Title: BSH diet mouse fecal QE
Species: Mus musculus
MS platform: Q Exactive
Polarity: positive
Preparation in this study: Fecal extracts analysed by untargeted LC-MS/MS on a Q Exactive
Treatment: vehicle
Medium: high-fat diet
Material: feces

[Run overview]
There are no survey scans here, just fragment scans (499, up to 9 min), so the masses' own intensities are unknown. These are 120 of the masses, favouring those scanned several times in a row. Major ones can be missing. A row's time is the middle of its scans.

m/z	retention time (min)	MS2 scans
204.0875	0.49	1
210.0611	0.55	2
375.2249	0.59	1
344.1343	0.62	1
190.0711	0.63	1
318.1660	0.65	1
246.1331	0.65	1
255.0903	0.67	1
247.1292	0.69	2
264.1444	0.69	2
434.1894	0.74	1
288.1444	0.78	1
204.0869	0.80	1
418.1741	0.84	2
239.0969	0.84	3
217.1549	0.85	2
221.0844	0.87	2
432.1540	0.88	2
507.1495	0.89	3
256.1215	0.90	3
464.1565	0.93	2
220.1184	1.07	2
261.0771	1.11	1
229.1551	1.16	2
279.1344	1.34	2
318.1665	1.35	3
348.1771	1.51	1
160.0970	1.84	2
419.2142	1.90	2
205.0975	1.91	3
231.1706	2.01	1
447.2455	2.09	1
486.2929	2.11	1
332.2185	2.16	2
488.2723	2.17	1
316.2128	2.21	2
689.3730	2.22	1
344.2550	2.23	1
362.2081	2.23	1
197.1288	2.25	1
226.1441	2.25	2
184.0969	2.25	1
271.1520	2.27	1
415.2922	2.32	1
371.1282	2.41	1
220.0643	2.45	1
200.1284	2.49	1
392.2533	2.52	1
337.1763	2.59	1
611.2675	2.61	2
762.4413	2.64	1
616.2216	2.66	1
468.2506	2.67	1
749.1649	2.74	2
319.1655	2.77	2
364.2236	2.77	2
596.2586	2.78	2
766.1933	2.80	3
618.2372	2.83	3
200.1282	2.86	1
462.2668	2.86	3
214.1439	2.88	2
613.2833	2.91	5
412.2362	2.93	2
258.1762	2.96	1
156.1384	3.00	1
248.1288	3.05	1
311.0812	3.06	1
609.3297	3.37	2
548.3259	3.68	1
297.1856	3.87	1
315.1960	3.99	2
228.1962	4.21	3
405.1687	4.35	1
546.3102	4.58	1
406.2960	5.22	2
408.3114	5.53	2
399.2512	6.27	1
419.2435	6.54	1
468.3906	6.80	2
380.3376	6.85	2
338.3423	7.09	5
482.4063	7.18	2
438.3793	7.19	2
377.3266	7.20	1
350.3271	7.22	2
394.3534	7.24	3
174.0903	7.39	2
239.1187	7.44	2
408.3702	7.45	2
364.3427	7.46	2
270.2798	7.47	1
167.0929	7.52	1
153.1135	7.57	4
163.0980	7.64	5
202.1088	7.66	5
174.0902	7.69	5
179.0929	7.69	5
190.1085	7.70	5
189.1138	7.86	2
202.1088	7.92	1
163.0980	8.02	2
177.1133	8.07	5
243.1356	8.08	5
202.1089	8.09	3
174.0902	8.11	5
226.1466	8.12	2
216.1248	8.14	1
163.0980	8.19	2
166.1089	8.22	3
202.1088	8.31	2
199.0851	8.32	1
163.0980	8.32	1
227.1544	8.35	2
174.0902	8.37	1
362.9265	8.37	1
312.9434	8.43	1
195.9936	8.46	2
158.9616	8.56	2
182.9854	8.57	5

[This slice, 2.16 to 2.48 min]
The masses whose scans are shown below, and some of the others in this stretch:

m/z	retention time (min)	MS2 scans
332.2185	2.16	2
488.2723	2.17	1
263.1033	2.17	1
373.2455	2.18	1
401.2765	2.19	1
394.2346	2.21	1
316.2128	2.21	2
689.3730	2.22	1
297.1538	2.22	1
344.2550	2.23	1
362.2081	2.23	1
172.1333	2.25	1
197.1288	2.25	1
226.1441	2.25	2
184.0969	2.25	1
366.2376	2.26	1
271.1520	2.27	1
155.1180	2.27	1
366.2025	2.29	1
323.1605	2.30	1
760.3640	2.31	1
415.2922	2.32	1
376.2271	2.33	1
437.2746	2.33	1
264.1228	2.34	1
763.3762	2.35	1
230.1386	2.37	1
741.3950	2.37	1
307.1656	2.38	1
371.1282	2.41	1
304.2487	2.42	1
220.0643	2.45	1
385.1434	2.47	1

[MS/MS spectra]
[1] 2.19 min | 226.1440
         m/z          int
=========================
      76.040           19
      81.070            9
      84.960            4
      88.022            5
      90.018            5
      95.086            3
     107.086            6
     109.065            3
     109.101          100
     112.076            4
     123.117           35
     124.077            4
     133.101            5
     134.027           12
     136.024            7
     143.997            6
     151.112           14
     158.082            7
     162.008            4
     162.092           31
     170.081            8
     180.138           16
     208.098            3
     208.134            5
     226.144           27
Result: Fragment formulas: 180.138 C11H18NO+, 162.092 C10H12NO+, 151.112 C10H15O+, 123.117 C9H15+, 109.101 C8H13+, 76.040 C2H6NO2+. Ion C12H20NO3+, likely [M+H]+ of C12H19NO3; structure open. Likely class: Carboxylic acids and derivatives.

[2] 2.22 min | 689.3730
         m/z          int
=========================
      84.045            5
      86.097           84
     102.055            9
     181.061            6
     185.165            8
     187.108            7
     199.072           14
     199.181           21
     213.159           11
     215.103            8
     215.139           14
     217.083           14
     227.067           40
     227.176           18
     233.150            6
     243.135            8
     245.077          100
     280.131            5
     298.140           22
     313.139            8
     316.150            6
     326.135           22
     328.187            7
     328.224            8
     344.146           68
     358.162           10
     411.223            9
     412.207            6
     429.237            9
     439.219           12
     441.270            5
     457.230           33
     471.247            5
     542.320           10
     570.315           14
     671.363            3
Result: Peaks explained: 344.146 C14H22N3O7+, 326.135 C14H20N3O6+, 298.140 C13H20N3O5+, 245.077 C9H13N2O6+, 227.067 C9H11N2O5+, 86.097 C5H12N+. Ion C30H53N6O12+, likely [M+H]+ of C30H52N6O12; structure open.

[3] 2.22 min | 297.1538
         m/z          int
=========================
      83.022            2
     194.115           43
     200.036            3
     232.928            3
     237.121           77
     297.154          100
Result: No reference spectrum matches. Candidate ion formulas, none certain: C11H22N4NaO4+ 0.09.

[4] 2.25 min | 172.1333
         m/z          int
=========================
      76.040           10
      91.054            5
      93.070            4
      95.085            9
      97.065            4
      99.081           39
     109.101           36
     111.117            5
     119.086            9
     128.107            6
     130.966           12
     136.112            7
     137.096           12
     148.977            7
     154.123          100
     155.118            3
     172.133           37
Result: Peaks explained: 154.123 C9H16NO+, 137.096 C9H13O+, 119.086 C9H11+, 109.101 C8H13+, 99.081 C6H11O+, 76.040 C2H6NO2+. Composition C9H18NO2+; not identified further.

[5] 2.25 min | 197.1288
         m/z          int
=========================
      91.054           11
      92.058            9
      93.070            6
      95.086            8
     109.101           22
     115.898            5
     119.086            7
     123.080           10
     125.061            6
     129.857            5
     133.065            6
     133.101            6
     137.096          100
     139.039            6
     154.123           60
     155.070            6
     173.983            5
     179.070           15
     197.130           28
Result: Ion C10H17N2O2+, likely [M+H]+ of C10H16N2O2; structure open.

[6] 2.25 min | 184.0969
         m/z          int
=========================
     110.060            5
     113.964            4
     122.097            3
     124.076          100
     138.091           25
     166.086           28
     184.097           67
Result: Peaks explained: 166.086 C9H12NO2+, 138.091 C8H12NO+, 124.076 C7H10NO+, 110.060 C6H8NO+. Ion C9H14NO3+, likely [M+H]+ of C9H13NO3; structure open.
Chance of each structure for C9H13NO3 [M+H]+: CC1(C)OC(=O)C2C(=O)NCCC21 (7%) | O=C(O)CC12CCCN1C(=O)CC2 (in silico) (4%) | something else (89%)

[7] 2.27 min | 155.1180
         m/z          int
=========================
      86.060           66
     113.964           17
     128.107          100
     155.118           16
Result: Assigned ions: 128.107 C7H14NO+, 86.060 C4H8NO+. Ion C8H15N2O+, likely [M+H]+ of C8H14N2O; structure open.
Chance of each structure for C8H14N2O [M+H]+: 4-propan-2-ylmorpholine-3-carbonitrile, CC(C)N1CCOCC1C#N (14%) | 2-methyl-2-morpholin-4-ylpropanenitrile, CC(C)(C#N)N1CCOCC1 (3%) | something else (83%)

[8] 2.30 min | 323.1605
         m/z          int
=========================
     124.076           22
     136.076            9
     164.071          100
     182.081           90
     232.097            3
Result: Tentative composition C16H23N2O5+.

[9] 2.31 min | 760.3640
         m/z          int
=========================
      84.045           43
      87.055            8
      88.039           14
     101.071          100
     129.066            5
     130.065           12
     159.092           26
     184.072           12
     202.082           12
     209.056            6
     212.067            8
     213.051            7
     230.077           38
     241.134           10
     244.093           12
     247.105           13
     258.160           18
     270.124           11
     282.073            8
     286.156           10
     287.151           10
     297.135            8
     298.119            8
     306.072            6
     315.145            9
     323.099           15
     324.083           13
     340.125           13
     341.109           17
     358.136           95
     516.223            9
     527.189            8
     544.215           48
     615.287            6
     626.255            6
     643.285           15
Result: Assigned ions: 544.215 C24H30N7O8+, 101.071 C4H9N2O+. Ion C34H50N9O11+, likely [M+H]+ of C34H49N9O11; structure open. Likely class: Polypeptides.
Chance of each structure for C34H49N9O11 [M+H]+: CC(C)C(NC(=O)C(NC(=O)C(Cc1c[nH]c2ccccc12)NC(=O)C(CCC(N)=O)NC(=O)C(CC(=O)O)NC(=O)C(N)CC(N)=O)C(C)C)C(=O)O (in silico) (20%) | something else (80%)

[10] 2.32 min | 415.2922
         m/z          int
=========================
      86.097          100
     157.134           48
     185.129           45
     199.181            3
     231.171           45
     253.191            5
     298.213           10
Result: Ion C20H39N4O5+, likely [M+H]+ of C20H38N4O5; structure open. Likely class: Polypeptides.

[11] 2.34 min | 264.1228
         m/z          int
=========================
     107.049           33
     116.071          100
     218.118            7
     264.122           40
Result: Fragments: 218.118 C13H16NO2+, 116.071 C5H10NO2+, 107.049 C7H7O+. Ion C14H18NO4+, likely [M+H]+ of C14H17NO4; structure open. Likely class: Carboxylic acids and derivatives.
Chance of each structure for C14H17NO4 [M+H]+: O=C(O)C1CCCN1C(=O)CCc1ccc(O)cc1 (in silico) (21%) | something else (79%)

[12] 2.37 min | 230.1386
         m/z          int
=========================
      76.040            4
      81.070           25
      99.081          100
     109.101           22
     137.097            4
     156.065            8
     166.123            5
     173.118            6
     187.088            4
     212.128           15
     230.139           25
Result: Fragments: 109.101 C8H13+, 99.081 C6H11O+, 81.070 C6H9+. Composition C11H20NO4+; not identified further.

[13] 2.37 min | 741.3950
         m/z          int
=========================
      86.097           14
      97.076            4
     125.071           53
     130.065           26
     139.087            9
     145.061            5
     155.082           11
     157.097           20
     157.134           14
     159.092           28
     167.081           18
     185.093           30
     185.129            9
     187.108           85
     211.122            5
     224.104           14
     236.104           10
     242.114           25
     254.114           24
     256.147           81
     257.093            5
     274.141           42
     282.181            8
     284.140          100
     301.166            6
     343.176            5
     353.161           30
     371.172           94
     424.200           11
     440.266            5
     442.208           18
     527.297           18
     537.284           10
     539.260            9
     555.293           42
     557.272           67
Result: Assigned ions: 557.272 C27H37N6O7+, 284.140 C16H18N3O2+, 187.108 C8H15N2O3+. Ion C36H53N8O9+, likely [M+H]+ of C36H52N8O9; structure open. Likely class: Polypeptides.
Chance of each structure for C36H52N8O9 [M+H]+: CCC(C)C(NC(=O)C(C)N)C(=O)N1CCCC1C(=O)NC(Cc1c[nH]c2ccccc12)C(=O)NC(CO)C(=O)N1CCCC1C(=O)NC(C)C(=O)O (in silico) (12%) | something else (88%)

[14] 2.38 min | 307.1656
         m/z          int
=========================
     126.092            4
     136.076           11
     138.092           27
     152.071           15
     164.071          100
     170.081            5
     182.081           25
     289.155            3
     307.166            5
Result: Fragments: 182.081 C9H12NO3+, 164.071 C9H10NO2+, 138.092 C8H12NO+. Composition C16H23N2O4+; not identified further.

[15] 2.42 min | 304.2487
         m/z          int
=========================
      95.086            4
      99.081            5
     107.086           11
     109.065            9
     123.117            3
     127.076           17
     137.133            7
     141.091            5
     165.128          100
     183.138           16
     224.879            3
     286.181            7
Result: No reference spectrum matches. Candidate ion formulas, none certain: C16H34NO4+ 0.88. Assuming C16H34NO4+: fragments: 165.128 C11H17O+, 141.091 C8H13O2+, 137.133 C10H17+, 127.076 C7H11O2+, 109.065 C7H9O+, 107.086 C8H11+.

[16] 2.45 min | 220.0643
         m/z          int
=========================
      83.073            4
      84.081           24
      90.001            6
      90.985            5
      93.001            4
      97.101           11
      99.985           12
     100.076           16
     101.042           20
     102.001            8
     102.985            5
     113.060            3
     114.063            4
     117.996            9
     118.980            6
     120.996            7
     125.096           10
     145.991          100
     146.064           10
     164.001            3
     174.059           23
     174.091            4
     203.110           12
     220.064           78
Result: Fragments: 174.059 C7H12NO2S+, 145.991 C4H4NO3S+, 101.042 C5H9S+, 84.081 C5H10N+. Ion C8H14NO4S+, likely [M+H]+ of C8H13NO4S; structure open.

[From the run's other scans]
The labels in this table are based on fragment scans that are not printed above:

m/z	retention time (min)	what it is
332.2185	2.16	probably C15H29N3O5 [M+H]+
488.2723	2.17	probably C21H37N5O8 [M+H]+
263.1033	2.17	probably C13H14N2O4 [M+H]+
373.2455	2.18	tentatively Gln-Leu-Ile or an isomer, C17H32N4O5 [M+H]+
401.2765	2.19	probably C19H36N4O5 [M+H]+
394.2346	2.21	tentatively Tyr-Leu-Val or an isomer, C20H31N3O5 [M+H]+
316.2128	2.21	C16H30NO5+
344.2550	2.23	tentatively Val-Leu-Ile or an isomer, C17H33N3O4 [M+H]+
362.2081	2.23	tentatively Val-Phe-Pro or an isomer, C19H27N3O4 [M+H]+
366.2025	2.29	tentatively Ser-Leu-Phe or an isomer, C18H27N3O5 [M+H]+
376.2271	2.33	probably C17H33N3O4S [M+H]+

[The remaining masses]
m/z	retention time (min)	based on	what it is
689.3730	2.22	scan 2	probably C30H52N6O12 [M+H]+
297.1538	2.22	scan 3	unknown
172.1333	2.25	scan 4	C9H18NO2+
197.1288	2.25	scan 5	probably C10H16N2O2 [M+H]+
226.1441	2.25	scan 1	probably C12H19NO3 [M+H]+
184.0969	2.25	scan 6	probably C9H13NO3 [M+H]+
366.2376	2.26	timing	probably [M+Na]+ of the molecule that gives 344.2550 (tentatively Val-Leu-Ile or an isomer)
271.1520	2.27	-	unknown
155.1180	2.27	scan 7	probably C8H14N2O [M+H]+
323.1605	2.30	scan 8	tentatively C16H23N2O5+
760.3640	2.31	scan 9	probably C34H49N9O11 [M+H]+
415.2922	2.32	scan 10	probably C20H38N4O5 [M+H]+
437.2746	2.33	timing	probably [M+Na]+ of the molecule that gives 415.2922 (C20H38N4O5)
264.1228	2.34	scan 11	probably C14H17NO4 [M+H]+
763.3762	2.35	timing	probably [M+Na]+ of the molecule that gives 741.3950 (C36H52N8O9)
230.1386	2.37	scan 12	C11H20NO4+
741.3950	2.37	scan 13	probably C36H52N8O9 [M+H]+
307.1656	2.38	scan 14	C16H23N2O4+
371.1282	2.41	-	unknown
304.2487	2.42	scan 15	unknown
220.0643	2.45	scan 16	probably C8H13NO4S [M+H]+
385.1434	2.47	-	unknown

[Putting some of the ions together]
- At 2.23 min, 2 masses probably come from one molecule, tentatively Val-Leu-Ile or an isomer (C17H33N3O4): 344.2550 [M+H]+ and 366.2376 [M+Na]+.
- At 2.32 min, 2 masses probably come from one molecule, C20H38N4O5: 415.2922 [M+H]+ and 437.2746 [M+Na]+.
- At 2.37 min, 2 masses probably come from one molecule, C36H52N8O9: 741.3950 [M+H]+ and 763.3762 [M+Na]+.